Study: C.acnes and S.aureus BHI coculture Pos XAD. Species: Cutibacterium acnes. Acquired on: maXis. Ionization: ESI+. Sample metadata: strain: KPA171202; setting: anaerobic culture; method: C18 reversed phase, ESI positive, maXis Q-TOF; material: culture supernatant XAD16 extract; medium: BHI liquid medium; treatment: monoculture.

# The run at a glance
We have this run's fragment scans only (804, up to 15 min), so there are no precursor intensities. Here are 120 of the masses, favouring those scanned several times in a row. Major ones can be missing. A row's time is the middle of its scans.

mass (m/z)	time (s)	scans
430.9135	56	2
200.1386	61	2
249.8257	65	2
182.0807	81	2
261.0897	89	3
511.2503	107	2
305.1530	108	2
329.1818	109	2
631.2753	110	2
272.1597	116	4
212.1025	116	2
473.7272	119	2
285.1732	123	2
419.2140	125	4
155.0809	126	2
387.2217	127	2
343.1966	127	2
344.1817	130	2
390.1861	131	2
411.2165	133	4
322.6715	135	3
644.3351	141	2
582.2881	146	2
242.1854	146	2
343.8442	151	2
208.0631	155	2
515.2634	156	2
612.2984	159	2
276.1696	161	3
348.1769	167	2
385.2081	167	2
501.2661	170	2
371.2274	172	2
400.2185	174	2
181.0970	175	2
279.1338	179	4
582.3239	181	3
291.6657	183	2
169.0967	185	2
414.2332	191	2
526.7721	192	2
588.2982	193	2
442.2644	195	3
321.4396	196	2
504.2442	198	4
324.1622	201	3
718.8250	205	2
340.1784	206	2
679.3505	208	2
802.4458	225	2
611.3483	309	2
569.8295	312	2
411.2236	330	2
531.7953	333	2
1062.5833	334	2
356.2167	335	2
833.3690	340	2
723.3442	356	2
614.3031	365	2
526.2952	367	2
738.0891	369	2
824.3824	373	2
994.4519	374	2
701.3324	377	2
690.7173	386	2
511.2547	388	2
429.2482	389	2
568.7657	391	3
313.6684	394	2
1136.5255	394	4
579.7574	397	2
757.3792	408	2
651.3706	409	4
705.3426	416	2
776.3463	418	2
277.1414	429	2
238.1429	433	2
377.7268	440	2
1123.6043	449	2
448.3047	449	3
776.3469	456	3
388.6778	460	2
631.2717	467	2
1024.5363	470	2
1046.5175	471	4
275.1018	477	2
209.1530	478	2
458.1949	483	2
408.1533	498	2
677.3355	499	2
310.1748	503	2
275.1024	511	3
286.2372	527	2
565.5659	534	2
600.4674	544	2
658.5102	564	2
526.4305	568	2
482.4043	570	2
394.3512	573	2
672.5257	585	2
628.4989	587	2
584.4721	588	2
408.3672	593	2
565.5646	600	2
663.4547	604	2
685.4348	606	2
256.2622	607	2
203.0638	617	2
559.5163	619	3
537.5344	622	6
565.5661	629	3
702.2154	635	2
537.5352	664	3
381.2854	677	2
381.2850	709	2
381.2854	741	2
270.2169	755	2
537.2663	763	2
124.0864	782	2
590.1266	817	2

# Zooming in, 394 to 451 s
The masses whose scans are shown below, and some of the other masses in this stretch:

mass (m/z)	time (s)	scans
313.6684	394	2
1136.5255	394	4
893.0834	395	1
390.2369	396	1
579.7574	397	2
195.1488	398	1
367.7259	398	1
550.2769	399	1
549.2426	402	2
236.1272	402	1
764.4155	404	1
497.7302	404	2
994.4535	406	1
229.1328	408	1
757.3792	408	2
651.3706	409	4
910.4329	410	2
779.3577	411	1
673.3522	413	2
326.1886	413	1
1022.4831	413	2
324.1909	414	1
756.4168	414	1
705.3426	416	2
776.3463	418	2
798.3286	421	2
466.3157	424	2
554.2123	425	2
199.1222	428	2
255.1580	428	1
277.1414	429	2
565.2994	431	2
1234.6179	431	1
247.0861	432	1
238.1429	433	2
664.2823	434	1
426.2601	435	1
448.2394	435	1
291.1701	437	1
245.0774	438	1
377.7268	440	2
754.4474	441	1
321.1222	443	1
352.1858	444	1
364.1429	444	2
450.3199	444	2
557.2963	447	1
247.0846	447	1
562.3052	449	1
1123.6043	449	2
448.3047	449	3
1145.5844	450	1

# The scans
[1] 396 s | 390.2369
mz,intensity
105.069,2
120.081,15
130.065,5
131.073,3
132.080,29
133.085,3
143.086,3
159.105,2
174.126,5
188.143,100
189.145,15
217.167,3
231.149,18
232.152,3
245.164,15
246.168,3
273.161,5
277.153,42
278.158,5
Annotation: Ion formula probably C21H32N3O4+.
Assigned peaks: 277.153: C15H21N2O3+; 245.164: C15H21N2O+; 231.149: C14H19N2O+; 188.143: C13H18N+; 132.080: C9H10N+; 130.065: C9H8N+; 120.081: C8H10N+

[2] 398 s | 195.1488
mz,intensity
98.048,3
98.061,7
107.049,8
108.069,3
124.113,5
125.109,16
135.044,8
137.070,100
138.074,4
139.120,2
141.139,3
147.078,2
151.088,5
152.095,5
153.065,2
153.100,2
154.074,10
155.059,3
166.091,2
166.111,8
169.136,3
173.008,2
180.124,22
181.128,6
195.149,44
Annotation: Ion formula C11H19N2O+; adduct and structure open. A better scan would help confirm this.
Assigned peaks: 195.149: C11H19N2O+ precursor; 137.070: C7H9N2O+; 124.113: C8H14N+; 107.049: C7H7O+

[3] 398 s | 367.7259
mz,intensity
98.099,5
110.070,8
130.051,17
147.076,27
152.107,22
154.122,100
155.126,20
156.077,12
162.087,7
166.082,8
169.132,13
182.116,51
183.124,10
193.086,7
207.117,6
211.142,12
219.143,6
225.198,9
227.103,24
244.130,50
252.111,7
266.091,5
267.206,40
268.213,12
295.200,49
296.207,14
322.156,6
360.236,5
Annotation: Small ions: 147.076 C5H11N2O3+, 130.051 C5H8NO3+. No formula scored well. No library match.

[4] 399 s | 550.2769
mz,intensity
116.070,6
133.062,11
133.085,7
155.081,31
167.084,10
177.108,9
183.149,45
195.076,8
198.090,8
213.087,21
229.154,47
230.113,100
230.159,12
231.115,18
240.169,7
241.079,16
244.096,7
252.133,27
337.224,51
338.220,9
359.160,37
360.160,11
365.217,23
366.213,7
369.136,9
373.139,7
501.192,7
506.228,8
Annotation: Small ions: 116.070 C5H10NO2+. No formula scored well. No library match.

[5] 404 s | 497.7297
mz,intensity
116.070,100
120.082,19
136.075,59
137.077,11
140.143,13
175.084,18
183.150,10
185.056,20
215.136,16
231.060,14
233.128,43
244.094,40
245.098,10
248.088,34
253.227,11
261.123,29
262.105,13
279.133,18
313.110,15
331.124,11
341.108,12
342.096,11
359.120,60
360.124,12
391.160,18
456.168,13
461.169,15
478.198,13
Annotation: Small ions: 140.143 C9H18N+, 120.082 C8H10N+, 116.070 C5H10NO2+. Possible markers: 120.082 (phenylalanine immonium). No formula scored well. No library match.

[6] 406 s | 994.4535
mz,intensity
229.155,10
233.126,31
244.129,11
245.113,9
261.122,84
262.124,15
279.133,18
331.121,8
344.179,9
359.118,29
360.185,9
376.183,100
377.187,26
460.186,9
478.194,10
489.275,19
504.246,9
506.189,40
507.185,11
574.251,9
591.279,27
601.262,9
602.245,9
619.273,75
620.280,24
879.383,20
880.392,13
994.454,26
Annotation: Ion formula probably C47H64N9O15+.
Assigned peaks: 994.454: C47H64N9O15+ precursor; 879.383: C42H55N8O13+; 233.126: C9H13N8+; 229.155: C11H21N2O3+

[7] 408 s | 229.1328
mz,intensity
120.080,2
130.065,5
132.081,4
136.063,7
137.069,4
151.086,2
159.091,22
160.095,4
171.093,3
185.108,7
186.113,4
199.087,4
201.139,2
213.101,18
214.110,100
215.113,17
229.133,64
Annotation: [M+H]+ of C14H16N2O, probably Aureusimine B, CC(C)c1ncc(Cc2ccccc2)[nH]c1=O. Class: Diazines.
Chance of each structure for C14H16N2O [M+H]+: 72% Aureusimine B, CC(C)c1ncc(Cc2ccccc2)[nH]c1=O; 28% not listed
Assigned peaks: 229.133: C14H17N2O+ precursor; 214.110: C13H14N2O+•; 213.101: C13H13N2O+; 199.087: C12H11N2O+; 185.108: C12H13N2+; 159.091: C10H11N2+; 132.081: C9H10N+; 130.065: C9H8N+

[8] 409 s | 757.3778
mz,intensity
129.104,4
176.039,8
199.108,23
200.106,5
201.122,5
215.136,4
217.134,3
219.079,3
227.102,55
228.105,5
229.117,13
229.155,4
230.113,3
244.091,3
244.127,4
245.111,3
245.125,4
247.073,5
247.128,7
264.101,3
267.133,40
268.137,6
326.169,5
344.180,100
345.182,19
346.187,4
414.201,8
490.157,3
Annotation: Ion formula probably C37H53N6O11+.
Assigned peaks: 414.201: C22H28N3O5+; 344.180: C15H26N3O6+; 247.128: C10H19N2O5+; 247.073: C13H7N6+; 229.155: C11H21N2O3+; 229.117: C10H17N2O4+; 227.102: C10H15N2O4+; 200.106: C13H14NO+; 199.108: C9H15N2O3+

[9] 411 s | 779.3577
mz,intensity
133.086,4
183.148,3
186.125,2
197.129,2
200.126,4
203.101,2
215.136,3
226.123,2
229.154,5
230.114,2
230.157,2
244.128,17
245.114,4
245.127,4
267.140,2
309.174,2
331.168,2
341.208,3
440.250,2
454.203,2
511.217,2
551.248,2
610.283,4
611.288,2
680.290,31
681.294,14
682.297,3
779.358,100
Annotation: Ion formula probably C37H52N6NaO11+. This ion alone may not settle the call.
Assigned peaks: 779.358: C37H52N6NaO11+ precursor; 267.140: C7H19N6O5+; 244.128: C10H18N3O4+; 229.154: C11H21N2O3+; 226.123: C15H16NO+; 215.136: C8H20N2NaO3+; 200.126: C8H19NNaO3+

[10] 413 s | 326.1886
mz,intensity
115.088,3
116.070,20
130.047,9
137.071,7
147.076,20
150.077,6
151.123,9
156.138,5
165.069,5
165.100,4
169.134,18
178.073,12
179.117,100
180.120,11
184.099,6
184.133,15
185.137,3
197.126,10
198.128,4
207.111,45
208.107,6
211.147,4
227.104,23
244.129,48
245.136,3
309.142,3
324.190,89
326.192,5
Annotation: Small ions: 169.134 C9H17N2O+, 151.123 C9H15N2+, 116.070 C5H10NO2+. No formula scored well. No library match.

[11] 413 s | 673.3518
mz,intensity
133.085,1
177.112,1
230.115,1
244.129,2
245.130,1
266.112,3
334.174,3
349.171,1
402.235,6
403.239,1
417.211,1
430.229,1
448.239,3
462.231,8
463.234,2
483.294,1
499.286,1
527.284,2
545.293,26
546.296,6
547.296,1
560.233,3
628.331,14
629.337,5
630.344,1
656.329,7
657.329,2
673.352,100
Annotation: Ion C31H50N6NaO9+, likely [M+Na]+ of C31H50N6O9; structure open.
Assigned peaks: 673.352: C31H50N6NaO9+ precursor; 656.329: C31H47N5NaO9+; 628.331: C30H47N5NaO8+; 560.233: C24H35N5NaO9+; 462.231: C20H33N5NaO6+; 266.112: C10H17N3NaO4+

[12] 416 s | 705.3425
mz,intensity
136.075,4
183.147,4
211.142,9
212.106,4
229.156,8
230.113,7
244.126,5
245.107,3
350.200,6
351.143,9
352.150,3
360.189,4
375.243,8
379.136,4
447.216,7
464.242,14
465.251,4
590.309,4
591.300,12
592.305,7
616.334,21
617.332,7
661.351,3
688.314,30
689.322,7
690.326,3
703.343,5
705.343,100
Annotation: Losses from the precursor: NH3 to 688.314, CO2 to 661.351. No formula scored well. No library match.

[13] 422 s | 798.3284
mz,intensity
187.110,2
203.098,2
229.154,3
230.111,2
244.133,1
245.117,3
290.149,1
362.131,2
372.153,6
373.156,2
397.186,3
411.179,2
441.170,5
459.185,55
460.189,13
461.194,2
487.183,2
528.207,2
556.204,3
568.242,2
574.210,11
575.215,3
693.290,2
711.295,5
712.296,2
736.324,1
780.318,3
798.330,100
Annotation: Ion C35H49N7NaO13+, likely [M+Na]+ of C35H49N7O13; structure open. This ion alone may not settle the call.
Assigned peaks: 798.330: C35H49N7NaO13+ precursor; 780.318: C35H47N7NaO12+; 245.117: C15H17O3+; 229.154: C11H21N2O3+

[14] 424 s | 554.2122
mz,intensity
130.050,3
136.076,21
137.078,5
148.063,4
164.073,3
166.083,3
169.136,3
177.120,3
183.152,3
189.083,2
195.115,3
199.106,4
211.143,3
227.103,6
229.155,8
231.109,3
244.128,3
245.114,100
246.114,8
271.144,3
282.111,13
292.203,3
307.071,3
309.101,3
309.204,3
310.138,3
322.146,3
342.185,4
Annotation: Ion formula probably C28H32N3O9+. A better scan would help confirm this.
Assigned peaks: 282.111: C17H16NO3+; 245.114: C10H17N2O5+; 229.155: C11H21N2O3+; 227.103: C10H15N2O4+; 136.076: C8H10NO+

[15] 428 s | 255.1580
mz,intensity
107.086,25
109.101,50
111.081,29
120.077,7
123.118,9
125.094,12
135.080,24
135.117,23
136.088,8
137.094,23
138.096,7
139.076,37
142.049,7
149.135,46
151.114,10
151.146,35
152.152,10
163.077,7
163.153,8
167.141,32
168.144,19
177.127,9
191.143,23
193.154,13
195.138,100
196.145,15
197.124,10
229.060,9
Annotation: Ion C12H24NaO4+, likely [M+Na]+ of C12H24O4; structure open.
Assigned peaks: 195.138: C12H19O2+; 177.127: C12H17O+; 167.141: C9H20NaO+; 139.076: C8H11O2+; 137.094: C7H14NaO+; 135.117: C10H15+; 135.080: C9H11O+; 125.094: C6H14NaO+; 109.101: C8H13+; 107.086: C8H11+

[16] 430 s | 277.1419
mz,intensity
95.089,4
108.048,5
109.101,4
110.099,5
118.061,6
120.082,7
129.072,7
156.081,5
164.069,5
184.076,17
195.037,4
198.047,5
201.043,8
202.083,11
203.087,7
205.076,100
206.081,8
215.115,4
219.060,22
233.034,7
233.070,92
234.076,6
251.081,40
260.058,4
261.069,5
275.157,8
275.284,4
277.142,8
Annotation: Appears at about the same time as scan 15, and the two masses fit one molecule, C12H24O4, as [M+Na]+ there and [M+2Na-H]+ here. Going by this scan only: Ion formula probably C14H22NaO4+. This ion alone may not settle the call. Much of the strong signal is not assigned to this ion.

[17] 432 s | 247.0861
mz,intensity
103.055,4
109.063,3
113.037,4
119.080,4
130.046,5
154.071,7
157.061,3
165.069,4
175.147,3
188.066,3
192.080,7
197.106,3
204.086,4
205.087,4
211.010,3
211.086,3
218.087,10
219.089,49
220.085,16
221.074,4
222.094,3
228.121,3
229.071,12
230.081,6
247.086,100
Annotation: Ion formula C16H11N2O+; adduct and structure open. A better scan would help confirm this.

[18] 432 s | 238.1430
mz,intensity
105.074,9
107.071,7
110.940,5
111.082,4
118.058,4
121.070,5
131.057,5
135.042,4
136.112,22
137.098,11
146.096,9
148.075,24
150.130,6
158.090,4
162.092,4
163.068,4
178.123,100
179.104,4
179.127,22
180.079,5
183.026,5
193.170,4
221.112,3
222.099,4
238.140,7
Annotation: Ion C13H20NO3+, likely [M+H]+ of C13H19NO3; structure open. A better scan would help confirm this.
Assigned peaks: 178.123: C11H16NO+; 148.075: C9H10NO+; 146.096: C10H12N+; 136.112: C9H14N+; 107.071: C4H11O3+

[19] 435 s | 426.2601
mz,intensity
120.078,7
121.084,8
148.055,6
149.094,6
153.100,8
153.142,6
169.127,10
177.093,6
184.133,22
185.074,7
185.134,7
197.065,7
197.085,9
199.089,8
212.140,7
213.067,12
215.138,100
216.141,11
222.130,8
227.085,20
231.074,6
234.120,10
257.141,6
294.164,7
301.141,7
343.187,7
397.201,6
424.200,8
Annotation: Ion formula probably C21H36N3O6+. A better scan would help confirm this.
Assigned peaks: 343.187: C16H27N2O6+; 301.141: C18H21O4+; 294.164: C11H24N3O6+; 227.085: C18H11+; 215.138: C10H19N2O3+; 213.067: C12H9N2O2+; 212.140: C10H18N3O2+; 184.133: C10H18NO2+

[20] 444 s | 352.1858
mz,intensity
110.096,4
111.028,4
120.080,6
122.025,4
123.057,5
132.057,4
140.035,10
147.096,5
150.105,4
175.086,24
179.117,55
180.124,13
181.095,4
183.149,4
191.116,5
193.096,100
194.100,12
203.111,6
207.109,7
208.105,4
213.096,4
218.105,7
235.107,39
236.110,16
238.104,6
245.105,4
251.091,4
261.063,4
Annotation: Ion formula probably C17H26N3O5+.
Assigned peaks: 235.107: C12H15N2O3+; 183.149: C10H19N2O+; 180.124: C7H18NO4+; 179.117: C10H15N2O+; 175.086: C10H11N2O+; 140.035: C6H6NO3+; 122.025: C6H4NO2+; 120.080: C8H10N+

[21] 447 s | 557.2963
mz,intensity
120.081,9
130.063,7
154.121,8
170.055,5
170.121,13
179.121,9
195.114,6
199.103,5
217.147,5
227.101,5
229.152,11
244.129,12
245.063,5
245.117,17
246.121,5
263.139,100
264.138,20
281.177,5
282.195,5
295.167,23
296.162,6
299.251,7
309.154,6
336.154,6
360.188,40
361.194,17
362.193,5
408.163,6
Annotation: Ion C29H41N4O7+, likely [M+H]+ of C29H40N4O7; structure open. Class: Polypeptides.
Assigned peaks: 336.154: C16H22N3O5+; 309.154: C14H21N4O4+; 282.195: C18H24N3+; 281.177: C17H21N4+; 264.138: C18H18NO+; 263.139: C14H19N2O3+; 245.117: C15H17O3+; 244.129: C10H18N3O4+; 199.103: C4H15N4O5+; 170.055: C6H8N3O3+; 120.081: C8H10N+

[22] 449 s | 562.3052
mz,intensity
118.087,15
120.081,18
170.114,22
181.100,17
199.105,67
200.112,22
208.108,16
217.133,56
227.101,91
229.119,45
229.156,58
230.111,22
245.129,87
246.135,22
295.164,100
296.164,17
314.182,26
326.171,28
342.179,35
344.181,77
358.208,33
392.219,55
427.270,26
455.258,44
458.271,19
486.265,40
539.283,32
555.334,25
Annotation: Small ions: 120.081 C8H10N+, 118.087 C5H12NO2+. Possible markers: 120.081 (phenylalanine immonium). No formula scored well. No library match.

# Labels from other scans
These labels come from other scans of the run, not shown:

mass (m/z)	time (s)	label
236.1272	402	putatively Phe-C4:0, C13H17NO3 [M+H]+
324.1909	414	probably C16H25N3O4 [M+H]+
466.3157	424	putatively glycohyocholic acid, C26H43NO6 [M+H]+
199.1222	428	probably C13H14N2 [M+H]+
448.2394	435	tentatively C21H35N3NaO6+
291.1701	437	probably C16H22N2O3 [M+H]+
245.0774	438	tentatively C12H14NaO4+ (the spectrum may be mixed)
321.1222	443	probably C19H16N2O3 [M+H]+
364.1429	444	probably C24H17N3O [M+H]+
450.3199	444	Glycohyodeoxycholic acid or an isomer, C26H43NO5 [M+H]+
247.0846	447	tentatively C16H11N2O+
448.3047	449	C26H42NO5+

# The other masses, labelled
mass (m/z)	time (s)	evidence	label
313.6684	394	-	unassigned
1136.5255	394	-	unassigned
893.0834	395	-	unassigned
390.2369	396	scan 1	tentatively C21H32N3O4+
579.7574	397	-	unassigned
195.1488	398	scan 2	probably C11H19N2O+
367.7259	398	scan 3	unassigned
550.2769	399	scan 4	unassigned
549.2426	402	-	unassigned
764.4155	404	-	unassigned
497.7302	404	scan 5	unassigned
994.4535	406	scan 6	tentatively C47H64N9O15+
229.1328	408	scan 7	likely Aureusimine B, C14H16N2O [M+H]+
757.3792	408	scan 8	tentatively C37H53N6O11+
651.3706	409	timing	probably [M+H]+ of the molecule that gives 673.3522 (C31H50N6O9)
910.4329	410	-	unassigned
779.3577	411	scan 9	tentatively C37H52N6NaO11+
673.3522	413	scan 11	probably C31H50N6O9 [M+Na]+
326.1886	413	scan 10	unassigned
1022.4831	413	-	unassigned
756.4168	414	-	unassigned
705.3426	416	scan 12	unassigned
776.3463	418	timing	probably [M+H]+ of the molecule that gives 798.3286 (C35H49N7O13)
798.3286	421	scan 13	probably C35H49N7O13 [M+Na]+
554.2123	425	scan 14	tentatively C28H32N3O9+
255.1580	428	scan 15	probably C12H24O4 [M+Na]+
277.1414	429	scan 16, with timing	tentatively C14H22NaO4+ (the spectrum may be mixed), though it may just be [M+2Na-H]+ of the molecule that gives 255.1580 (C12H24O4)
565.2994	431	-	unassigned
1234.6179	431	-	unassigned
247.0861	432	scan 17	probably C16H11N2O+
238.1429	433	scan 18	probably C13H19NO3 [M+H]+
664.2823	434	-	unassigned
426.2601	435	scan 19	tentatively C21H36N3O6+
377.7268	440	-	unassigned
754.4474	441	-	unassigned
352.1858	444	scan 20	tentatively C17H26N3O5+
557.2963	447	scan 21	probably C29H40N4O7 [M+H]+
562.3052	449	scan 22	unassigned
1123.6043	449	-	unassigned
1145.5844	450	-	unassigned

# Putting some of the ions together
- At 413 s, 2 masses probably come from one molecule, C31H50N6O9: 673.3522 [M+Na]+ and 651.3706 [M+H]+.
- At 421 s, 2 masses probably come from one molecule, C35H49N7O13: 798.3286 [M+Na]+ and 776.3463 [M+H]+.